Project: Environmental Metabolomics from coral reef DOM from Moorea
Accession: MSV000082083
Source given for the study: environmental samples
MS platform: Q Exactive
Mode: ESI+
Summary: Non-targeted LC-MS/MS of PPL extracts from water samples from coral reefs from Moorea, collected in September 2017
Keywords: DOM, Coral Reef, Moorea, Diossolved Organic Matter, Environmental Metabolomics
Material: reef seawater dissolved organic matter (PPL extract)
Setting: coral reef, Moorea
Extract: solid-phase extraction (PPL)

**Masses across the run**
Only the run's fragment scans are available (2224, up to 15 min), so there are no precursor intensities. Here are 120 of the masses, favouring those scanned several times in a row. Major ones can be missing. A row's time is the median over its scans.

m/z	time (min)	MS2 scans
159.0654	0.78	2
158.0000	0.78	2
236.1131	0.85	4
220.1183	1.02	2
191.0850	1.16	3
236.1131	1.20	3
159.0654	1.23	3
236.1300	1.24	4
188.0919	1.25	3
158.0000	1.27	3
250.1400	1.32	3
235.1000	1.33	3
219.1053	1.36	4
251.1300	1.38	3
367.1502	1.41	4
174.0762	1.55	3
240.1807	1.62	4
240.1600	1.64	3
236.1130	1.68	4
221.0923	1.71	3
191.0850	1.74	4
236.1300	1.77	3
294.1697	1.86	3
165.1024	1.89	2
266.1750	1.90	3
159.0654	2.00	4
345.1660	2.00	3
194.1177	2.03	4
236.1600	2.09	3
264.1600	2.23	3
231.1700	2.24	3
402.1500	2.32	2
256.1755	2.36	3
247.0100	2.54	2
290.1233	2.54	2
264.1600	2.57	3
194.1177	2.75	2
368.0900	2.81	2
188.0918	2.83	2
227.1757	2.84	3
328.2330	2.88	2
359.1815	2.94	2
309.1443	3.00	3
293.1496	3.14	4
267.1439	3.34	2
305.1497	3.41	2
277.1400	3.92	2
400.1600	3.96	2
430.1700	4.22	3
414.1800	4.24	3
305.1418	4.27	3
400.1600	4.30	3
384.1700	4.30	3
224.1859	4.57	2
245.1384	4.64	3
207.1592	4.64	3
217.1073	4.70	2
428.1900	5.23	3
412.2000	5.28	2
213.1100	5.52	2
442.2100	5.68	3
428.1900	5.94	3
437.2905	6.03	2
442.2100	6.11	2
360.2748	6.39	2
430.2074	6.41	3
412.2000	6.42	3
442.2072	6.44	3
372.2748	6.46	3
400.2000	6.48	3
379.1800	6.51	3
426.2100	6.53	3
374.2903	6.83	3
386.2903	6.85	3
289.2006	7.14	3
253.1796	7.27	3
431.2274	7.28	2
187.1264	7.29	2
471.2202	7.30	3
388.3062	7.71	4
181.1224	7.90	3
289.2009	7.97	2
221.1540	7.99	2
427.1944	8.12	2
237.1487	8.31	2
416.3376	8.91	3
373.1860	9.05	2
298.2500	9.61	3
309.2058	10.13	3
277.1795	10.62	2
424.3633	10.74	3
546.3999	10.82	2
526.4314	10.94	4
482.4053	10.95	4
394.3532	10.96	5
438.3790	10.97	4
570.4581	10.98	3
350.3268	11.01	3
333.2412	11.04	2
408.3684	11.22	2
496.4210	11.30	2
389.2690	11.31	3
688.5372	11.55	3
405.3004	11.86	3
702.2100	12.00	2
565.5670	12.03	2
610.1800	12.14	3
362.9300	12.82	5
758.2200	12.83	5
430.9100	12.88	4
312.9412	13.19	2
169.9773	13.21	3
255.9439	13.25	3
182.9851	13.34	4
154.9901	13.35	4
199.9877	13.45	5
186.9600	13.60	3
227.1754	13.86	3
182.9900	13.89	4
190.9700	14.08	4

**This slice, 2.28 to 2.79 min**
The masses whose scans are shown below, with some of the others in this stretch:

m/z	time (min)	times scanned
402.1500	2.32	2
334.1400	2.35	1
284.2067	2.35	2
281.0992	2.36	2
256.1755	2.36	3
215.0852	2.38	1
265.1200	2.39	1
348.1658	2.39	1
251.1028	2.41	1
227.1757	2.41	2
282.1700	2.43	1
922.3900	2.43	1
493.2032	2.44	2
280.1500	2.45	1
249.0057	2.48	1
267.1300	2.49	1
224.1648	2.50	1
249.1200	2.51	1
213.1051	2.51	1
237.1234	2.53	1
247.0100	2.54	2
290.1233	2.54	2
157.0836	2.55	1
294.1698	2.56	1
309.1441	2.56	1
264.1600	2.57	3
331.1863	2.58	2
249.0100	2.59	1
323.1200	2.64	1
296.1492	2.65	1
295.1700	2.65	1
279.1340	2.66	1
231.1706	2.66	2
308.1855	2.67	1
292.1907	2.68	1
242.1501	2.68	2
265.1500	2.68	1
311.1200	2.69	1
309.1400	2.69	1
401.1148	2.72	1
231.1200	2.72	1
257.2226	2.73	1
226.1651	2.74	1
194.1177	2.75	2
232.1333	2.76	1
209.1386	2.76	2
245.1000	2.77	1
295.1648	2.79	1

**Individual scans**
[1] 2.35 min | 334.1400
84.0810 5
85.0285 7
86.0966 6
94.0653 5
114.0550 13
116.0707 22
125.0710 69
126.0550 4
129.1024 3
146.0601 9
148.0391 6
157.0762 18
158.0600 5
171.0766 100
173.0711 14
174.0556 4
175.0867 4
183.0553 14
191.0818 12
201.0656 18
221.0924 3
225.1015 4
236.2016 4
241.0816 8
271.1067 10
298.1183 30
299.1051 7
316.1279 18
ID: Composition C16H20N3O5+; not identified further. Class: Carboxylic acids and derivatives.
Peaks:
  298.1183 C16H16N3O3+
  241.0816 C10H13N2O5+
  201.0656 C11H9N2O2+
  191.0818 C10H11N2O2+
  183.0553 C11H7N2O+
  174.0556 C10H8NO2+
  173.0711 C10H9N2O+
  171.0766 C7H11N2O3+
  158.0600 C10H8NO+
  157.0762 C10H9N2+
  148.0391 C8H6NO2+
  146.0601 C9H8NO+
  126.0550 C6H8NO2+
  125.0710 C6H9N2O+
  116.0707 C5H10NO2+
  114.0550 C5H8NO2+
  94.0653 C6H8N+
  86.0966 C5H12N+
  85.0285 C4H5O2+
  84.0810 C5H10N+

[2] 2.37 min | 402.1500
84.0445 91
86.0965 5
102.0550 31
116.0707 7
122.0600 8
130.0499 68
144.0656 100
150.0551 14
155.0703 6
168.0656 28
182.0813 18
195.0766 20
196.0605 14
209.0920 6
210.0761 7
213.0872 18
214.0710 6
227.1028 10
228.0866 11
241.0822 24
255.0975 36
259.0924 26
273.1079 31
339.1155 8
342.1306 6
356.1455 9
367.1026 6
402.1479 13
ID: Composition C16H24N3O9+; not identified further.
Peaks:
  402.1479 precursor
  356.1455 C15H22N3O7+
  342.1306 C14H20N3O7+
  273.1079 C11H17N2O6+
  259.0924 C10H15N2O6+
  255.0975 C11H15N2O5+
  241.0822 C10H13N2O5+
  228.0866 C10H14NO5+
  227.1028 C10H15N2O4+
  214.0710 C9H12NO5+
  213.0872 C9H13N2O4+
  210.0761 C10H12NO4+
  209.0920 C10H13N2O3+
  196.0605 C9H10NO4+
  195.0766 C9H11N2O3+
  182.0813 C9H12NO3+
  168.0656 C8H10NO3+
  155.0703 C8H11O3+
  150.0551 C8H8NO2+
  144.0656 C6H10NO3+
  130.0499 C5H8NO3+
  122.0600 C7H8NO+
  116.0707 C5H10NO2+
  102.0550 C4H8NO2+
  86.0965 C5H12N+
  84.0445 C4H6NO+

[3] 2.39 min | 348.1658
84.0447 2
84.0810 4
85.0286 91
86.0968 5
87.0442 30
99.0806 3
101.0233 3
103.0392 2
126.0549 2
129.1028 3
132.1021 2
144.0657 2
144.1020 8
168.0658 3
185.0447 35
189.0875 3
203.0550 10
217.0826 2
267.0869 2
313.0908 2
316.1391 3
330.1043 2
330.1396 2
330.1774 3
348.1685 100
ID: Low-mass fragments fit 144.1020 C7H14NO2+, 87.0442 C4H7O2+, 86.0968 C5H12N+, 85.0286 C4H5O2+.

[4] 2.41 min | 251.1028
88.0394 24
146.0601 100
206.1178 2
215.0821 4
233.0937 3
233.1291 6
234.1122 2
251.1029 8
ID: Likely formula C12H14N2O4 ([M+H]+, ion C12H15N2O4+).
Chance of each structure for C12H14N2O4 [M+H]+:
  COC(=O)C(N)CC1(O)C(=O)Nc2ccccc21 (in silico) (10%)
  something else (90%)
Peaks:
  251.1029 precursor
  146.0601 C9H8NO+
  88.0394 C3H6NO2+

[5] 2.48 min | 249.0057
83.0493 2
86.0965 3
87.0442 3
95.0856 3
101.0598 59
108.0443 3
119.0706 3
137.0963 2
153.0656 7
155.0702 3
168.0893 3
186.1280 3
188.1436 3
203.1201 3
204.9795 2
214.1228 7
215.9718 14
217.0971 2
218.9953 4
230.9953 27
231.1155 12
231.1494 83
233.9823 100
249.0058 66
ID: Losses from the precursor: H2O to 230.9953.

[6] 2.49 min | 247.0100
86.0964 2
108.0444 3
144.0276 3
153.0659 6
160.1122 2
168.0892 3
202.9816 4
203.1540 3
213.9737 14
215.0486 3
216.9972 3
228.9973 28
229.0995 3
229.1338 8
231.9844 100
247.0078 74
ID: Likely formula C8H11BrN2O2 ([M+H]+, ion C8H12BrN2O2+).
Peaks:
  247.0078 precursor
  231.9844 C7H9BrN2O2+•
  228.9973 C8H10BrN2O+
  213.9737 C7H7BrN2O+•
  153.0659 C7H9N2O2+

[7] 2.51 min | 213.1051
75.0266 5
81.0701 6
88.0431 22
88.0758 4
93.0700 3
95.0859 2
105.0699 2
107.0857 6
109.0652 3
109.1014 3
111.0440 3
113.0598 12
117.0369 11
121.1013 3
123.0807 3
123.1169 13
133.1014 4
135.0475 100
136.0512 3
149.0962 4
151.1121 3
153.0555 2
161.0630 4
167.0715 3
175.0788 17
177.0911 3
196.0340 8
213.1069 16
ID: Low-mass fragments fit 123.1169 C9H15+, 107.0857 C8H11+, 81.0701 C6H9+.

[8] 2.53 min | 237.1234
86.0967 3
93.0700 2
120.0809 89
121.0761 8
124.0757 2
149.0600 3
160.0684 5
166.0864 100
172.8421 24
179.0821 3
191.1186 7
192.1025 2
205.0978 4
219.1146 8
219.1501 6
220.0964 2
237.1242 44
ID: Likely formula C12H16N2O3 ([M+H]+, ion C12H17N2O3+). Class: Carboxylic acids and derivatives.
Chance of each structure for C12H16N2O3 [M+H]+:
  Ala-phe, CC(N)C(=O)NC(Cc1ccccc1)C(=O)O (29%)
  something else (71%)
Peaks:
  237.1242 precursor
  205.0978 C11H13N2O2+
  191.1186 C11H15N2O+
  166.0864 C9H12NO2+
  121.0761 C7H9N2+
  120.0809 C8H10N+

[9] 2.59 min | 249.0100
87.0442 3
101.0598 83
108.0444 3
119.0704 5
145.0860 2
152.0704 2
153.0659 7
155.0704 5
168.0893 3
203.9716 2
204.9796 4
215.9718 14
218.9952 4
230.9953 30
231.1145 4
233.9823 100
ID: Unassigned.

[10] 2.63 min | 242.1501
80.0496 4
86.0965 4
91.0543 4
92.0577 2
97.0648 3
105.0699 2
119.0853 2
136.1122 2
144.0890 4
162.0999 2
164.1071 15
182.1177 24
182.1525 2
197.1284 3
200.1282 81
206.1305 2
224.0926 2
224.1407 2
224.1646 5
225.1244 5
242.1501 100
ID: Likely formula C11H19N3O3 ([M+H]+, ion C11H20N3O3+).
Chance of each structure for C11H19N3O3 [M+H]+:
  CC1(O)CC2CNC(=N)NC2(C)C(=O)CC1O (11%)
  CC12CC3CNC(=N)NC3(C)C(O)(CC1O)O2 (9%)
  something else (80%)
Peaks:
  242.1501 precursor
  225.1244 C11H17N2O3+
  200.1282 C10H18NO3+
  182.1177 C10H16NO2+
  164.1071 C10H14NO+
  91.0543 C7H7+
  86.0965 C5H12N+
  80.0496 C5H6N+

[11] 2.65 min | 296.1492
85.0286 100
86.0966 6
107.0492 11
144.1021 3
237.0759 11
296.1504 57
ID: Composition C15H22NO5+; not identified further. Class: Fatty Acyls.
Peaks:
  296.1504 precursor
  237.0759 C12H13O5+
  107.0492 C7H7O+
  86.0966 C5H12N+
  85.0286 C4H5O2+

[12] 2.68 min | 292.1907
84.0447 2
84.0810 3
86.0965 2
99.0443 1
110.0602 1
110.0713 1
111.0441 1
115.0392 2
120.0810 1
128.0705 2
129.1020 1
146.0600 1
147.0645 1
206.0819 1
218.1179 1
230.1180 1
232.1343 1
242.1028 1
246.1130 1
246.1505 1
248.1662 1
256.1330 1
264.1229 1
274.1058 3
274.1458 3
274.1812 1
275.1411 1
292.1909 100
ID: Likely formula C17H25NO3 ([M+H]+, ion C17H26NO3+).
Peaks:
  292.1909 precursor
  274.1812 C17H24NO2+
  232.1343 C14H18NO2+
  230.1180 C14H16NO2+
  218.1179 C13H16NO2+
  206.0819 C11H12NO3+
  146.0600 C9H8NO+
  128.0705 C6H10NO2+
  120.0810 C8H10N+
  115.0392 C5H7O3+
  111.0441 C6H7O2+
  110.0602 C6H8NO+
  99.0443 C5H7O2+
  86.0965 C5H12N+
  84.0810 C5H10N+
  84.0447 C4H6NO+

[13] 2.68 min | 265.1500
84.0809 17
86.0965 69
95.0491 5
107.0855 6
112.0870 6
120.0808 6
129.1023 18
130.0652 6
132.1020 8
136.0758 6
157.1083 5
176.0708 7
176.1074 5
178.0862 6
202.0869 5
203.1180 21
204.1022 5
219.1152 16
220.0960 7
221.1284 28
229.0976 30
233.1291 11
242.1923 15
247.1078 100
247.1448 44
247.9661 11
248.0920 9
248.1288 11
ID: Low-mass fragments fit 157.1083 C6H13N4O+, 132.1020 C6H14NO2+, 130.0652 C9H8N+, 129.1023 C6H13N2O+, 120.0808 C8H10N+, 112.0870 C5H10N3+, 86.0965 C5H12N+, 84.0809 C5H10N+. Commonly read as 86.0965 (leucine or isoleucine immonium), 84.0809 (lysine or pipecolate immonium), though other structures fit.

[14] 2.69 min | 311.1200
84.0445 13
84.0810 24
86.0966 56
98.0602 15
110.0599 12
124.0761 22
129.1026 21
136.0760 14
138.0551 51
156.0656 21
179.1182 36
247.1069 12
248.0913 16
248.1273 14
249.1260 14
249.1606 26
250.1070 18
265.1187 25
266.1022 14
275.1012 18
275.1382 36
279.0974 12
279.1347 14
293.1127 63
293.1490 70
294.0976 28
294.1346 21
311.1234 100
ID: Low-mass fragments fit 156.0656 C7H10NO3+, 138.0551 C7H8NO2+, 136.0760 C8H10NO+, 129.1026 C6H13N2O+, 124.0761 C7H10NO+, 110.0599 C6H8NO+, 98.0602 C5H8NO+, 86.0966 C5H12N+, 84.0810 C5H10N+, 84.0445 C4H6NO+. Commonly read as 136.0760 (tyrosine immonium), 86.0966 (leucine or isoleucine immonium), 84.0810 (lysine or pipecolate immonium), though other structures fit.

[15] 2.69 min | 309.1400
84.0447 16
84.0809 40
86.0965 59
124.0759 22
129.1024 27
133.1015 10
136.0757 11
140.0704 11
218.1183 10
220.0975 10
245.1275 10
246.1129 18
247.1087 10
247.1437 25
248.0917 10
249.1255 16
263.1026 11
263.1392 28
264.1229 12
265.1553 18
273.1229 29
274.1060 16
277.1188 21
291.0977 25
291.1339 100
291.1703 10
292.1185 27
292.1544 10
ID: Low-mass fragments fit 140.0704 C7H10NO2+, 129.1024 C6H13N2O+, 124.0759 C7H10NO+, 86.0965 C5H12N+, 84.0809 C5H10N+, 84.0447 C4H6NO+. Commonly read as 86.0965 (leucine or isoleucine immonium), 84.0809 (lysine or pipecolate immonium), 84.0447 (glutamate or glutamine fragment), though other structures fit.

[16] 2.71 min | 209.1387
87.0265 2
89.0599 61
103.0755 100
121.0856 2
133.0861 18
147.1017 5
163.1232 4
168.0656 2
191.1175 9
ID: Likely COCCOCCOCCOCCO (C9H20O5, [M+H]+).
Chance of each structure for C9H20O5 [M+H]+:
  COCCOCCOCCOCCO (82%)
  something else (18%)
Peaks:
  147.1017 C7H15O3+ (piece *CCOCCOCCOC)
  133.0861 C6H13O3+
  103.0755 C5H11O2+ (piece *CCOCCOC)
  89.0599 C4H9O2+

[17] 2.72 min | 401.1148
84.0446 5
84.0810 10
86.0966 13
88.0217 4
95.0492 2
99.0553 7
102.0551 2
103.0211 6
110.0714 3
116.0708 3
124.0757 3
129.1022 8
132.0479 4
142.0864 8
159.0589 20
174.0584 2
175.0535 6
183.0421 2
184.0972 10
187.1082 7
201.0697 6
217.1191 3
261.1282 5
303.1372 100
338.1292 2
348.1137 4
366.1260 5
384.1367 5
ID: Likely formula C13H25N2O8PS ([M+H]+, ion C13H26N2O8PS+). Class: Carboxylic acids and derivatives.
Chance of each structure for C13H25N2O8PS [M+H]+:
  S-acetylphosphopantotheine, CC(=O)SCCNC(=O)CCNC(=O)C(O)C(C)(C)COP(=O)(O)O (43%)
  something else (57%)
Peaks:
  303.1372 C13H23N2O4S+
  201.0697 C8H13N2O2S+
  187.1082 C8H15N2O3+
  184.0972 C9H14NO3+
  175.0535 C6H11N2O2S+
  159.0589 C6H11N2OS+
  142.0864 C7H12NO2+
  129.1022 C6H13N2O+
  103.0211 C4H7OS+
  99.0553 C4H7N2O+
  88.0217 C3H6NS+
  86.0966 C5H12N+
  84.0810 C5H10N+
  84.0446 C4H6NO+

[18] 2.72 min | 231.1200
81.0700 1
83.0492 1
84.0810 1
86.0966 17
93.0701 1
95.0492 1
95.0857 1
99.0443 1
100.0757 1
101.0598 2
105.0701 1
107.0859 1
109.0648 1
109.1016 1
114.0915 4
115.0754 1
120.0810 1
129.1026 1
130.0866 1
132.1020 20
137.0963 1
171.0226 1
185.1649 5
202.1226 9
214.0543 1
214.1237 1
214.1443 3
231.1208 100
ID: Elutes with scan 16, and the two masses fit one molecule, C9H20O5, as [M+H]+ there and [M+Na]+ here. From this scan alone: Low-mass fragments fit 129.1026 C6H13N2O+, 114.0915 C6H12NO+, 86.0966 C5H12N+, 84.0810 C5H10N+, 81.0700 C6H9+. Commonly read as 86.0966 (leucine or isoleucine immonium), though other structures fit.

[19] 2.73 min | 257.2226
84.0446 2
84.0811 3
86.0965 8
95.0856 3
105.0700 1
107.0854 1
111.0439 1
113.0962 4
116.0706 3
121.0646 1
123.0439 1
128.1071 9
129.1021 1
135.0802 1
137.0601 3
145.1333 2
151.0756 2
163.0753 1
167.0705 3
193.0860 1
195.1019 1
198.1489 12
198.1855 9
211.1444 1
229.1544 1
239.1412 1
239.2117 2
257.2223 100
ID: Composition C14H29N2O2+; not identified further.
Peaks:
  257.2223 precursor
  239.2117 C14H27N2O+
  198.1855 C12H24NO+
  198.1489 C11H20NO2+
  145.1333 C7H17N2O+
  137.0601 C8H9O2+
  135.0802 C9H11O+
  129.1021 C6H13N2O+
  128.1071 C7H14NO+
  123.0439 C7H7O2+
  121.0646 C8H9O+
  116.0706 C5H10NO2+
  113.0962 C7H13O+
  111.0439 C6H7O2+
  107.0854 C8H11+
  105.0700 C8H9+
  95.0856 C7H11+
  86.0965 C5H12N+
  84.0811 C5H10N+
  84.0446 C4H6NO+

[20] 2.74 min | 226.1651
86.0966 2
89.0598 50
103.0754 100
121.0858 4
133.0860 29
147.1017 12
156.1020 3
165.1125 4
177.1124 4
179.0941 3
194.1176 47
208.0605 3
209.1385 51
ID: Comes out with scan 16, and together they fit one molecule, C9H20O5, as [M+H]+ there and [M+NH4]+ here. So this ion is probably C9H24NO5+.
Chance of each structure for C9H20O5 [M+NH4]+:
  COCCOCCOCCOCCO (41%)
  something else (59%)
Peaks:
  209.1385 C9H21O5+
  165.1125 C7H17O4+
  147.1017 C7H15O3+
  133.0860 C6H13O3+
  121.0858 C5H13O3+
  103.0754 C5H11O2+
  89.0598 C4H9O2+

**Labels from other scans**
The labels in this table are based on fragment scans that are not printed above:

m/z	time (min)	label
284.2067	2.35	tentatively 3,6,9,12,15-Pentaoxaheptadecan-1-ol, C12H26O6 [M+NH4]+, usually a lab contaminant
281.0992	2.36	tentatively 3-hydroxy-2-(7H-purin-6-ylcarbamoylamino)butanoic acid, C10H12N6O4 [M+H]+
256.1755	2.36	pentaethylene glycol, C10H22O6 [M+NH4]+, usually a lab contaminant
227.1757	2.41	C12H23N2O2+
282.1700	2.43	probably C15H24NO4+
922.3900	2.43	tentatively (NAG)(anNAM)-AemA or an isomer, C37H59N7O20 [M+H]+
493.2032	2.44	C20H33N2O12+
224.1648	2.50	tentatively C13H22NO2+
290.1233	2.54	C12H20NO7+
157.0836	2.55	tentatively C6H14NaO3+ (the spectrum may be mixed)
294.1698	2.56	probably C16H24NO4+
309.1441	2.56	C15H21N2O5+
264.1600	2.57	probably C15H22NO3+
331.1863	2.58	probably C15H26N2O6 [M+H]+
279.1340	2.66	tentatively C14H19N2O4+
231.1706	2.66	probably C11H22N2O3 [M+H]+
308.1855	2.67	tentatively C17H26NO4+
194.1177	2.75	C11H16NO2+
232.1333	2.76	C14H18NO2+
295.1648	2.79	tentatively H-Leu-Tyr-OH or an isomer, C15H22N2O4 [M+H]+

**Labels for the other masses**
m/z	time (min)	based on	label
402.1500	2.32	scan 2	C16H24N3O9+
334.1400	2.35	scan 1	C16H20N3O5+
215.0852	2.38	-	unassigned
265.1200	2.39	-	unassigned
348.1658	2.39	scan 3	unassigned
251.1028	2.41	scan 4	probably C12H14N2O4 [M+H]+
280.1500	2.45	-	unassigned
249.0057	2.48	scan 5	unassigned
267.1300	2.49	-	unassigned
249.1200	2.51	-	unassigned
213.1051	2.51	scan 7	unassigned
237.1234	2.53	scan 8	probably C12H16N2O3 [M+H]+
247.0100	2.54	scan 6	probably C8H11BrN2O2 [M+H]+
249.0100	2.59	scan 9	unassigned
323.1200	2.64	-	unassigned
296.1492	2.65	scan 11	C15H22NO5+
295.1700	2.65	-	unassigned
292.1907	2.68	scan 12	probably C17H25NO3 [M+H]+
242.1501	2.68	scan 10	probably C11H19N3O3 [M+H]+
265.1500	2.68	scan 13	unassigned
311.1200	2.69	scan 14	unassigned
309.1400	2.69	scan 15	unassigned
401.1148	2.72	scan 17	probably C13H25N2O8PS [M+H]+
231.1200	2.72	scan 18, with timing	probably [M+Na]+ of the molecule that gives 209.1386 (likely COCCOCCOCCOCCO), usually a lab contaminant
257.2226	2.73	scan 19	C14H29N2O2+
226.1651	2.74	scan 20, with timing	probably [M+NH4]+ of the molecule that gives 209.1386 (likely COCCOCCOCCOCCO), usually a lab contaminant
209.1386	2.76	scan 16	likely COCCOCCOCCOCCO, C9H20O5 [M+H]+, usually a lab contaminant
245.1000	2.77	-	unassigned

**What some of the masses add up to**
- At 2.76 min, 3 masses probably come from one molecule, likely COCCOCCOCCOCCO (C9H20O5), usually a lab contaminant: 209.1386 [M+H]+, 231.1200 [M+Na]+ and 226.1651 [M+NH4]+.